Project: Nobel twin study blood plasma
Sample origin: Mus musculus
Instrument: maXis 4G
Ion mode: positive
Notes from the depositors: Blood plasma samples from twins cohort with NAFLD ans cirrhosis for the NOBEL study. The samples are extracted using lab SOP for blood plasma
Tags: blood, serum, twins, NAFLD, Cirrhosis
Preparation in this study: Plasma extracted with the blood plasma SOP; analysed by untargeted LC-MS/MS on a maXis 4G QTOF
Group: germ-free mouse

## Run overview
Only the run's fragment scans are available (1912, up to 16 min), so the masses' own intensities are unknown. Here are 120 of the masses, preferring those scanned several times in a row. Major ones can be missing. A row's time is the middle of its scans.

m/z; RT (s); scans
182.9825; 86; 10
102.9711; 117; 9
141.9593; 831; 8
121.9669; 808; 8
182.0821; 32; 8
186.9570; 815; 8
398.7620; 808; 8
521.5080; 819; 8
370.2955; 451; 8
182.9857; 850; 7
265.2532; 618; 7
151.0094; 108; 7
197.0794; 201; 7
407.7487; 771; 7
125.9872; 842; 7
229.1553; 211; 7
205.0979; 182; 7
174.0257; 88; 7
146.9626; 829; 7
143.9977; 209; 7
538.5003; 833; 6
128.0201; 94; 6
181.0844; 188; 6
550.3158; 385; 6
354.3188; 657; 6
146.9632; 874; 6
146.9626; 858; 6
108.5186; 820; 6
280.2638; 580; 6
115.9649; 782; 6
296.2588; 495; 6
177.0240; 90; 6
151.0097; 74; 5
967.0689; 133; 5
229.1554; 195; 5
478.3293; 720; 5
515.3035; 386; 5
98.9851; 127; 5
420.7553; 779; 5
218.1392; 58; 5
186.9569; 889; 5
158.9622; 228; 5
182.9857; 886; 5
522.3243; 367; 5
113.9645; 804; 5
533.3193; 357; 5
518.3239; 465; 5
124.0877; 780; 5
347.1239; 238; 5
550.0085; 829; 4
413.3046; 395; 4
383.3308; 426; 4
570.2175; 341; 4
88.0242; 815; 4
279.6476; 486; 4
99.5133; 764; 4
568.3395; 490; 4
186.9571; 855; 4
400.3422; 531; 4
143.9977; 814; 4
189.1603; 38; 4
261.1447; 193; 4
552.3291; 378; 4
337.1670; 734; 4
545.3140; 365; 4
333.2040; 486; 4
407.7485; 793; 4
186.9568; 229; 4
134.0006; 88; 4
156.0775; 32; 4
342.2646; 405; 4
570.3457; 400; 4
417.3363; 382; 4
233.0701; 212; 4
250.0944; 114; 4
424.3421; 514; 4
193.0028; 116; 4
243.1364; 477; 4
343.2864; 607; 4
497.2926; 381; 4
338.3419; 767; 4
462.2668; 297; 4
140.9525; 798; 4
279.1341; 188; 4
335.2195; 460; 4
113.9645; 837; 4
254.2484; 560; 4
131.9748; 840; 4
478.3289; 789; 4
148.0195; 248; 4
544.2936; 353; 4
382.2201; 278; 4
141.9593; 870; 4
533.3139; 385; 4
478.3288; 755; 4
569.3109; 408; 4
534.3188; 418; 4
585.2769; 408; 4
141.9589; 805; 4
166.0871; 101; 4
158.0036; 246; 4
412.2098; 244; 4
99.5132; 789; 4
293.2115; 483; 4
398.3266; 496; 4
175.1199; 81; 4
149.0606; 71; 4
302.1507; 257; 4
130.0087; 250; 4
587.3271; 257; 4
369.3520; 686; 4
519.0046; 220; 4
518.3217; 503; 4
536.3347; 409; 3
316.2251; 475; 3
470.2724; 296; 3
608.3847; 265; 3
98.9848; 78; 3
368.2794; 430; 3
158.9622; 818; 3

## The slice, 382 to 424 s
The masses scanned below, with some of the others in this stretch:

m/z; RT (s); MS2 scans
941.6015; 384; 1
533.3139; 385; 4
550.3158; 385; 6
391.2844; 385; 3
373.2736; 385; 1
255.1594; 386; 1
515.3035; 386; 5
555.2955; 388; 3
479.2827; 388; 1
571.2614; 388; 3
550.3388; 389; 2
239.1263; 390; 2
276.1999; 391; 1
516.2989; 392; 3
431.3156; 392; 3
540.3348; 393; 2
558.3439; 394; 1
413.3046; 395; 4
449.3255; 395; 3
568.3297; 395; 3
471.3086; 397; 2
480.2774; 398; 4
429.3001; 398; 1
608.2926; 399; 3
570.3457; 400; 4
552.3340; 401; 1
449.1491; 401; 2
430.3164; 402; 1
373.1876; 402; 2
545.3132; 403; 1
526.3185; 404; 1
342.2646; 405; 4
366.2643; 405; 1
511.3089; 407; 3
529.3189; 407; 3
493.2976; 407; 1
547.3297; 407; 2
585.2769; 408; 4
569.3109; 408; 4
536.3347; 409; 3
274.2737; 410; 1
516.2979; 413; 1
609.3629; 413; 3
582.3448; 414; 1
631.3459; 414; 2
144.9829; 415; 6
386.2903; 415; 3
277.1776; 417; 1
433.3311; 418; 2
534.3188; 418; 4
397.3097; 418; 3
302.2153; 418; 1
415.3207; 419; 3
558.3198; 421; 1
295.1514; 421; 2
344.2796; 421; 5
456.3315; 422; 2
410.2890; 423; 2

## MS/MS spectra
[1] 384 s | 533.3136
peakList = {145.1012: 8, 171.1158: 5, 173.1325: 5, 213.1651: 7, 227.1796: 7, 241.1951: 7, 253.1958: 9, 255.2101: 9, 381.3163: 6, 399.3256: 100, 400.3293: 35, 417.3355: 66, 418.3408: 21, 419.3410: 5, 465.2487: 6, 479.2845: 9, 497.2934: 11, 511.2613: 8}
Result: Composition C27H49O8S+; not identified further. Some main peaks are unassigned, so the spectrum may be mixed.

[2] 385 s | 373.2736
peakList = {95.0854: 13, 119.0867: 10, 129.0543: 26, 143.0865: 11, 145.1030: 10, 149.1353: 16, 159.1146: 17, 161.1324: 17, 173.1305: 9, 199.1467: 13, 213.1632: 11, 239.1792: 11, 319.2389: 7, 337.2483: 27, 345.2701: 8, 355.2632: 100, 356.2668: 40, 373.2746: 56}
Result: Composition C24H37O3+; not identified further. Likely class: Steroids and steroid derivatives.
Annotated peaks:
  95.0854: C7H11+
  119.0867: C9H11+
  129.0543: C6H9O3+
  143.0865: C11H11+
  161.1324: C12H17+
  239.1792: C18H23+
  355.2632: C24H35O2+ (H2O lost)
  373.2746: C24H37O3+ precursor

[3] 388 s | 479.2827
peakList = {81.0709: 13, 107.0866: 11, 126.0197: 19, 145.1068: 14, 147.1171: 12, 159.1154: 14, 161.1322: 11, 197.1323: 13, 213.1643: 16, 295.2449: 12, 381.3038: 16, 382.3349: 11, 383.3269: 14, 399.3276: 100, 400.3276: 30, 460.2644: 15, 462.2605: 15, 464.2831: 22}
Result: Ion formula probably C27H43O5S+.
Annotated peaks:
  81.0709: C6H9+
  107.0866: C8H11+
  147.1171: C11H15+
  161.1322: C12H17+
  197.1323: C15H17+
  213.1643: C16H21+
  295.2449: C22H31+
  399.3276: C27H43O2+ (SO3 lost)
  460.2644: C27H40O4S+•

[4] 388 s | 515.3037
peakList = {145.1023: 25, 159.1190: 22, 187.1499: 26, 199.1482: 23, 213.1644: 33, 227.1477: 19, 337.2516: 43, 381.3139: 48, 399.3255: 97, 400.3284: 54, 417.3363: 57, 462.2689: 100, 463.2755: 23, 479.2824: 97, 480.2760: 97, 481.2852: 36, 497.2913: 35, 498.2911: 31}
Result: Composition C27H47O7S+; not identified further. Likely class: Steroids and steroid derivatives.
Annotated peaks:
  145.1023: C11H13+
  187.1499: C14H19+
  199.1482: C15H19+
  213.1644: C16H21+
  227.1477: C13H23OS+
  417.3363: C27H45O3+ (H2O4S lost)
  463.2755: C23H43O7S+ (C4H4 lost)
  479.2824: C27H43O5S+ (2 H2O lost)

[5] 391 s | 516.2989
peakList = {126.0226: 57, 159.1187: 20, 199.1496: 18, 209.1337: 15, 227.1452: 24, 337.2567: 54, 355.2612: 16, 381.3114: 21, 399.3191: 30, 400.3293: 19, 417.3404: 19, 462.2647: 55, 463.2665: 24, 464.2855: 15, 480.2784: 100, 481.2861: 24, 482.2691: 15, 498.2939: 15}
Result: Composition C26H46NO7S+; not identified further. Likely class: Steroids and steroid derivatives.
Annotated peaks:
  126.0226: C2H8NO3S+
  199.1496: C15H19+
  209.1337: C16H17+
  227.1452: C16H19O+
  337.2567: C21H37OS+
  480.2784: C26H42NO5S+ (2 H2O lost)
  481.2861: C26H43NO5S+•
  482.2691: C26H42O6S+•
Candidates for C26H45NO7S [M+H]+, with the chance of each:
  taurohyocholic acid, CC(CCC(=O)NCCS(=O)(=O)O)C1CCC2C3C(O)C(O)C4CC(O)CCC4(C)C3CCC12C: 0.15
  CC(CCC(=O)NCCS(=O)(=O)O)C1CCC2C3(O)CCC4CC(O)CCC4(C)C3CC(O)C12C: 0.09
  not listed: 0.76

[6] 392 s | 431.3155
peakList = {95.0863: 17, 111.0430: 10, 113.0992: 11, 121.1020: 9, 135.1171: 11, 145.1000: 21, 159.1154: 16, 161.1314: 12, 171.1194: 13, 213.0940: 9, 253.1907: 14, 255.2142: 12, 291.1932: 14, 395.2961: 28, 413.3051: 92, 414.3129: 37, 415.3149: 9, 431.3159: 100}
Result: Composition C27H43O4+; not identified further.
Annotated peaks:
  95.0863: C7H11+
  121.1020: C9H13+
  135.1171: C10H15+
  395.2961: C27H39O2+ (2 H2O lost)
  413.3051: C27H41O3+ (H2O lost)
  414.3129: C27H42O3+•
  431.3159: C27H43O4+ precursor

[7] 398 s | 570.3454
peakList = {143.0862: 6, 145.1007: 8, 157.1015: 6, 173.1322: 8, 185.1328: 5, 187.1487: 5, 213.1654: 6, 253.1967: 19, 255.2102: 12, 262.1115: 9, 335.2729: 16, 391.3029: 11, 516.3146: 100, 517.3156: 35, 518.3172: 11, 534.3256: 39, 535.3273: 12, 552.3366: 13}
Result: Level 3: related to the [M+H-H2O]+ ion of a known compound, CC(CCC(O)C(C)C(=O)NCCS(=O)(=O)O)C1CCC2C3C(O)CC4CC(O)CCC4(C)C3CC(O)C12C, with +CH2 (+14.0157 Da). Ion formula C30H52NO7S+. The scaffold is a hypothesis.
Annotated peaks:
  143.0862: C11H11+
  157.1015: C12H13+
  185.1328: C14H17+
  187.1487: C14H19+
  213.1654: C16H21+
  253.1967: C19H25+
  262.1115: C11H20NO4S+
  516.3146: C30H46NO4S+ (3 H2O lost)
  534.3256: C30H48NO5S+ (2 H2O lost)

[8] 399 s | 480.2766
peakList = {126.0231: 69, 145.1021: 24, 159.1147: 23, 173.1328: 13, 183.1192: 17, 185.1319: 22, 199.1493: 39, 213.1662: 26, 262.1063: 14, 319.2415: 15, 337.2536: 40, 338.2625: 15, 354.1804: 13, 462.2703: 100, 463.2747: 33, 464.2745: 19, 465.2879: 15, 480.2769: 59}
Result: Composition C26H42NO5S+; not identified further. Likely class: Steroids and steroid derivatives.
Annotated peaks:
  126.0231: C2H8NO3S+
  145.1021: C11H13+
  173.1328: C13H17+
  199.1493: C15H19+
  337.2536: C24H33O+
  338.2625: C24H34O+•
  462.2703: C26H40NO4S+ (H2O lost)
  480.2769: C26H42NO5S+ precursor

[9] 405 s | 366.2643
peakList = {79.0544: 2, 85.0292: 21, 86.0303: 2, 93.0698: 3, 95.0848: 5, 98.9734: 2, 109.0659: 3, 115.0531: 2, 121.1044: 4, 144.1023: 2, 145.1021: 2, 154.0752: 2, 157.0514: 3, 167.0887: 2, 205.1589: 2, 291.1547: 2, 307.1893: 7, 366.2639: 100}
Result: Level 3: CAR 14:3 | C21H35NO4 | [M+H]+.
Annotated peaks:
  79.0544: C6H7+
  85.0292: C4H5O2+
  93.0698: C7H9+
  109.0659: C7H9O+
  144.1023: C7H14NO2+
  145.1021: C11H13+
  205.1589: C14H21O+
  366.2639: C21H36NO4+ precursor

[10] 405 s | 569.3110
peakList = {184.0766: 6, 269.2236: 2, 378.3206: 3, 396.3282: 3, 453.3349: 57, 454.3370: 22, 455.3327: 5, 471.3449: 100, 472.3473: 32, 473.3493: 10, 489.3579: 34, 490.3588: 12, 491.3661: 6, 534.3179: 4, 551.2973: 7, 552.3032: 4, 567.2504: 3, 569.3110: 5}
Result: C28H50NaO8S+; most likely C28H50O8S as [M+Na]+. No structure assigned. Likely class: Steroids and steroid derivatives.
Annotated peaks:
  471.3449: C28H48NaO4+ (H2O4S lost)
  489.3579: C28H50NaO5+ (SO3 lost)
  569.3110: C28H50NaO8S+ precursor

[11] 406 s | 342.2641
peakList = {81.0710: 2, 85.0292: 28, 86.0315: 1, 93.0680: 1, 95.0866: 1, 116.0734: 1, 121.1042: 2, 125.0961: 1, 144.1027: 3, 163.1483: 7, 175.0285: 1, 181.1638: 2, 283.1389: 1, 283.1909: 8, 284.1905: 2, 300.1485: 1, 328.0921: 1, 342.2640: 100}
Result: Lipid: CAR 12:1 (C19H35NO4, [M+H]+).
Annotated peaks:
  81.0710: C6H9+
  85.0292: C4H5O2+
  95.0866: C7H11+
  125.0961: C8H13O+
  144.1027: C7H14NO2+
  163.1483: C12H19+
  283.1909: C16H27O4+ (C3H9N lost)
  342.2640: C19H36NO4+ precursor

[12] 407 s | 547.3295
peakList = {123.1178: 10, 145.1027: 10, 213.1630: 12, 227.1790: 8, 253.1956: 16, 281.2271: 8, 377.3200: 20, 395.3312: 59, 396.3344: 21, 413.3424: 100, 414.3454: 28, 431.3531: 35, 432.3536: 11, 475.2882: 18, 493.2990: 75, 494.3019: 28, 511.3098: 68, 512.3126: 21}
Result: Appears at about the same time as scan 10, and the two masses fit one molecule, C28H50O8S, as [M+Na]+ there and [M+H]+ here. So this ion is probably C28H51O8S+.

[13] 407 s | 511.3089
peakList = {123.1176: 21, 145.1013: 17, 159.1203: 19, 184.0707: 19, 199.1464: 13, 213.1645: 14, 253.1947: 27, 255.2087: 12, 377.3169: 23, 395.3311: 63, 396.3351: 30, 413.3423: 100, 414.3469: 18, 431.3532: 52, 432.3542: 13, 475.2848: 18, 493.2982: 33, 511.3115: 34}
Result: Composition C28H47O6S+; not identified further. This ion alone may not settle the call.
Annotated peaks:
  123.1176: C9H15+
  145.1013: C11H13+
  159.1203: C9H19S+
  213.1645: C16H21+
  413.3423: C28H45O2+ (H2O4S lost)
  431.3532: C28H47O3+ (SO3 lost)
  493.2982: C28H45O5S+ (H2O lost)
  511.3115: C28H47O6S+ precursor

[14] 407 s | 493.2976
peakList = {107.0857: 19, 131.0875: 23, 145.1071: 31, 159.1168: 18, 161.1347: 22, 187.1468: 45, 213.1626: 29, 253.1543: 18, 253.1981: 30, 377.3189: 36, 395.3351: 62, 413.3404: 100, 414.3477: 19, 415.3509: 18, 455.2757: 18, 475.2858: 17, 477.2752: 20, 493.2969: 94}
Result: Fragments with one fitting formula: 159.1168 C12H15+, 107.0857 C8H11+. Formula: undetermined. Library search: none.

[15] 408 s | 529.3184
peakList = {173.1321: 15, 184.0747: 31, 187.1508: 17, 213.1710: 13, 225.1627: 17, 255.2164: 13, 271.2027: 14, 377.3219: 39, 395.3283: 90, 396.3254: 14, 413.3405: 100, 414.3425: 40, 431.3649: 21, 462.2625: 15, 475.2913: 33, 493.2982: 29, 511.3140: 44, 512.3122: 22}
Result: Mass differences fit 2 H2O to 493.2982. Formula: undetermined. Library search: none.

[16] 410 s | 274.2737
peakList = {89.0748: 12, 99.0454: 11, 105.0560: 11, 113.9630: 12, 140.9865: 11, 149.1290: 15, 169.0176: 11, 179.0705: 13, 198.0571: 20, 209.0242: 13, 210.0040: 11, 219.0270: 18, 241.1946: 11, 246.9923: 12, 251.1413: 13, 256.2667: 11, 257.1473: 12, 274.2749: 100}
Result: Ion formula probably C16H36NO2+. Some main peaks are unassigned, so the spectrum may be mixed.

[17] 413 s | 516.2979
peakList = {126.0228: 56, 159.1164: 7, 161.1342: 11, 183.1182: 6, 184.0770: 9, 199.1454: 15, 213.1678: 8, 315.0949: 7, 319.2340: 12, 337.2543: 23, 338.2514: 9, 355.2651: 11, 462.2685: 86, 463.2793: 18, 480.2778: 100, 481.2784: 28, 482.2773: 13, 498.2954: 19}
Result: [M+H]+ of C26H45NO7S: taurohyocholic acid, CC(CCC(=O)NCCS(=O)(=O)O)C1CCC2C3C(O)C(O)C4CC(O)CCC4(C)C3CCC12C, or an isomer much like it. Likely class: Steroids and steroid derivatives.
Annotated peaks:
  126.0228: C2H8NO3S+
  183.1182: C14H15+
  184.0770: C12H10NO+
  213.1678: C13H25S+
  319.2340: C20H33NS+•
  337.2543: C24H33O+
  338.2514: C20H36NOS+
  355.2651: C24H35O2+
  462.2685: C26H40NO4S+ (3 H2O lost)
  463.2793: C26H41NO4S+•
  480.2778: C26H42NO5S+ (2 H2O lost)
Candidates for C26H45NO7S [M+H]+, with the chance of each:
  taurohyocholic acid, CC(CCC(=O)NCCS(=O)(=O)O)C1CCC2C3C(O)C(O)C4CC(O)CCC4(C)C3CCC12C: 0.37
  CC(CCC(=O)NCCS(=O)(=O)O)C1CCC2C3CC(O)C4CC(O)CCC4(C)C3CC(O)C12C: 0.07
  CC(CCC(=O)NCCS(=O)(=O)O)C1CCC2C3(O)CCC4CC(O)CCC4(C)C3CC(O)C12C: 0.05
  not listed: 0.51

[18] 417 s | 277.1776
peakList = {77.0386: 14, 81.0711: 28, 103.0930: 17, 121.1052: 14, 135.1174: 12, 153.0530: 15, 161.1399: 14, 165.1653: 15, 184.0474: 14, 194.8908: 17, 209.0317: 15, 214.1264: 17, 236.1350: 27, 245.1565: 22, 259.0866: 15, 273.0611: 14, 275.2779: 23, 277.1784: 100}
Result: Ion formula probably C15H26NaO3+. This ion alone may not settle the call. Some main peaks are unassigned, so the spectrum may be mixed.

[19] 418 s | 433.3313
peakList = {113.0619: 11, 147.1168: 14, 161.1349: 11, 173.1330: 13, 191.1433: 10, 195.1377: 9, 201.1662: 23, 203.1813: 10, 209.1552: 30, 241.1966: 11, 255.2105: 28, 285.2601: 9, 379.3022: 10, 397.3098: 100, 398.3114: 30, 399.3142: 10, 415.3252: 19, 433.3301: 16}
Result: Composition C27H45O4+; not identified further. Likely class: Steroids and steroid derivatives.
Annotated peaks:
  147.1168: C11H15+
  173.1330: C13H17+
  191.1433: C13H19O+
  203.1813: C15H23+
  209.1552: C13H21O2+
  241.1966: C18H25+
  255.2105: C19H27+
  285.2601: C21H33+
  379.3022: C27H39O+ (3 H2O lost)
  397.3098: C27H41O2+ (2 H2O lost)
  433.3301: C27H45O4+ precursor

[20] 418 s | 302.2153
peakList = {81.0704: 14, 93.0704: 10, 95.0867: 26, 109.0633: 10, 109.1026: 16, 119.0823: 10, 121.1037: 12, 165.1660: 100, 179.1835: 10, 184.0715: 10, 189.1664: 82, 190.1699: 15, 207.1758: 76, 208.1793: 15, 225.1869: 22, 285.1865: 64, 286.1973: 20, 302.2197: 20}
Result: Fragments with one fitting formula: 95.0867 C7H11+, 93.0704 C7H9+, 81.0704 C6H9+. Formula: undetermined. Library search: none.

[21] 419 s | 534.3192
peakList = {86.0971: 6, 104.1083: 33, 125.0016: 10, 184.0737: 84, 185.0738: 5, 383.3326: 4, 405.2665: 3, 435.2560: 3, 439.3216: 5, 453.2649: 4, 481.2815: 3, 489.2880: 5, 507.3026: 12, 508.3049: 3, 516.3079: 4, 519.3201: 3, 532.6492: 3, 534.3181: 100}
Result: Probably PC 18:2, C26H48NO8P, as [M+H]+.
Annotated peaks:
  86.0971: C5H12N+
  104.1083: C5H14NO+
  184.0737: C5H15NO4P+
  453.2649: C21H42O8P+ (C5H7N lost)
  516.3079: C26H47NO7P+ (H2O lost)
  534.3181: C26H49NO8P+ precursor

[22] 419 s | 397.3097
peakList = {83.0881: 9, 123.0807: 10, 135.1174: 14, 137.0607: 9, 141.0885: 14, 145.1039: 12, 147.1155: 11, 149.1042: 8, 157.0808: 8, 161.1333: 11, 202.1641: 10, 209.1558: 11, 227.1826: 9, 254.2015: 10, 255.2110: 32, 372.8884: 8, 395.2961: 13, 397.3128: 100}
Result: Ion formula probably C27H41O2+.

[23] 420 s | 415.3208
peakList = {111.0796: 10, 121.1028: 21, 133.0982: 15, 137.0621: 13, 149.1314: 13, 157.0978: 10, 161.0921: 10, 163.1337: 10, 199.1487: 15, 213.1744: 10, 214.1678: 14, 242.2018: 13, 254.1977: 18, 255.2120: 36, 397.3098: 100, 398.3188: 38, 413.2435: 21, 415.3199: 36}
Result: C27H43O3+; most likely C27H42O3 as [M+H]+. No structure assigned.
Annotated peaks:
  163.1337: C8H19O3+
  199.1487: C15H19+
  255.2120: C19H27+
  397.3098: C27H41O2+ (H2O lost)
  398.3188: C27H42O2+•
  415.3199: C27H43O3+ precursor
Candidates for C27H42O3 [M+H]+, with the chance of each:
  delta7-Dafachronic acid, CC(CCCC(C)C1CCC2C3=CCC4CC(=O)CCC4(C)C3CCC21C)C(=O)O: 0.14
  not listed: 0.86

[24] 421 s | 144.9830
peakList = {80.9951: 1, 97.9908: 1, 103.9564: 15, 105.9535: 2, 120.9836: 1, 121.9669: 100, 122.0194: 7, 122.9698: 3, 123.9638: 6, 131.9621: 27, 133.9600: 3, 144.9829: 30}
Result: Reads as inorganic or metal-containing ion. This scan alone may not settle the call.

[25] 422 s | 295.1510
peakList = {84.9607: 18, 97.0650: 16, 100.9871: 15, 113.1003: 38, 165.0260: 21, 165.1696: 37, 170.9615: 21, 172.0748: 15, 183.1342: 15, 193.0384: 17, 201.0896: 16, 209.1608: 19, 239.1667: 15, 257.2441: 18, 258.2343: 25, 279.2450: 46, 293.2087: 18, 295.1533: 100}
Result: Ion formula probably C12H19N6O3+. This spectrum alone may not be enough to confirm it. Some main peaks are unassigned, so the spectrum may be mixed.

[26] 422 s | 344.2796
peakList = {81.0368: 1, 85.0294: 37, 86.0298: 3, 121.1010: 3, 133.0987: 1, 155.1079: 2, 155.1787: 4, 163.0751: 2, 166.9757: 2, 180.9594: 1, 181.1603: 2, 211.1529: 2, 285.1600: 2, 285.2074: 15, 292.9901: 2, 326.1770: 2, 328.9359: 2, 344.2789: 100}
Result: Composition C19H38NO4+; not identified further. Likely class: Fatty Acyls.
Annotated peaks:
  85.0294: C4H5O2+
  121.1010: C9H13+
  155.1079: C9H15O2+
  163.0751: C10H11O2+
  181.1603: C12H21O+
  285.2074: C16H29O4+ (C3H9N lost)
  344.2789: C19H38NO4+ precursor

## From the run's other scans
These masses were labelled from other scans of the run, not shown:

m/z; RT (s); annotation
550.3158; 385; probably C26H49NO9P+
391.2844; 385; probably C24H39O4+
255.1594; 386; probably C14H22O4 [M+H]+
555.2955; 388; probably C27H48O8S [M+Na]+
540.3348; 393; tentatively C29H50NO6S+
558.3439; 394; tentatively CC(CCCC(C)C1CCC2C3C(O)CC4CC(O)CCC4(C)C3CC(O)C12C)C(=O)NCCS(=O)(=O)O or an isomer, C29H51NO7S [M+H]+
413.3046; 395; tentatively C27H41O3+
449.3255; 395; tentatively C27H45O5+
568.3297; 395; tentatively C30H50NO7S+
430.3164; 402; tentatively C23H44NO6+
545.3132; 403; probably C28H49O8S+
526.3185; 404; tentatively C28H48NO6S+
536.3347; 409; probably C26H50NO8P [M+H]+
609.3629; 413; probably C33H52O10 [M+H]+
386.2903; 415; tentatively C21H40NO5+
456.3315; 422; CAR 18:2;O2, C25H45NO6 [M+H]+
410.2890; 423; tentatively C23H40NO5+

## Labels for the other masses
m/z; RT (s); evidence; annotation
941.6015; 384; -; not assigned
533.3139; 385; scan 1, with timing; probably [M+H]+ of the molecule that gives 555.2955 (C27H48O8S)
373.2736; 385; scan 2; C24H37O3+
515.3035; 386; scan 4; C27H47O7S+
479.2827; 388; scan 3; tentatively C27H43O5S+
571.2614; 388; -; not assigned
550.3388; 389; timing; probably [M+NH4]+ of the molecule that gives 555.2955 (C27H48O8S)
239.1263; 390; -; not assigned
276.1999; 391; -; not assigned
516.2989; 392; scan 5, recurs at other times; C26H46NO7S+ (perhaps background, or a peak's tail)
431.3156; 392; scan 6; C27H43O4+
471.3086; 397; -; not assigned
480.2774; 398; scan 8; C26H42NO5S+
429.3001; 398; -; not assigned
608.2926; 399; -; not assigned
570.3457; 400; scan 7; C30H52NO7S+
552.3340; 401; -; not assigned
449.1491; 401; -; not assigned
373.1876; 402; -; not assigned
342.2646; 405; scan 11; CAR 12:1, C19H35NO4 [M+H]+
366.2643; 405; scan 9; CAR 14:3, C21H35NO4 [M+H]+
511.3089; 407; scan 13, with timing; probably [M+H-2H2O]+ of the molecule that gives 547.3297 (C28H50O8S)
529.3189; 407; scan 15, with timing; probably [M+H-H2O]+ of the molecule that gives 547.3297 (C28H50O8S)
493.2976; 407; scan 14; not assigned
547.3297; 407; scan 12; probably C28H50O8S [M+H]+
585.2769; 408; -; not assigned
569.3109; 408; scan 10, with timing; probably [M+Na]+ of the molecule that gives 547.3297 (C28H50O8S)
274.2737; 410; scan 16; tentatively C16H36NO2+ (the spectrum may be mixed)
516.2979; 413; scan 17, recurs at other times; taurohyocholic acid or an isomer, C26H45NO7S [M+H]+ (perhaps background, or a peak's tail)
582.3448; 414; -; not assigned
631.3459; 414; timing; probably [M+Na]+ of the molecule that gives 609.3629 (C33H52O10)
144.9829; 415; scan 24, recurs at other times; probably an inorganic or metal-containing ion (perhaps background, or a peak's tail)
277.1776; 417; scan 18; tentatively C15H26NaO3+ (the spectrum may be mixed)
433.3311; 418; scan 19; C27H45O4+
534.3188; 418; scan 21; likely PC 18:2, C26H48NO8P [M+H]+
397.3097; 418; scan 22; tentatively C27H41O2+
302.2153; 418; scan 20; not assigned
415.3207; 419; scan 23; probably C27H42O3 [M+H]+
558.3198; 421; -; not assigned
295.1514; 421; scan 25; tentatively C12H19N6O3+ (the spectrum may be mixed)
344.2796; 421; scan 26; C19H38NO4+

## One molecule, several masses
- At 388 s, 3 masses probably come from one molecule, C27H48O8S: 555.2955 [M+Na]+, 533.3139 [M+H]+ and 550.3388 [M+NH4]+.
- At 407 s, 4 masses probably come from one molecule, C28H50O8S: 547.3297 [M+H]+, 569.3109 [M+Na]+, 529.3189 [M+H-H2O]+ and 511.3089 [M+H-2H2O]+.
- At 413 s, 2 masses probably come from one molecule, C33H52O10: 609.3629 [M+H]+ and 631.3459 [M+Na]+.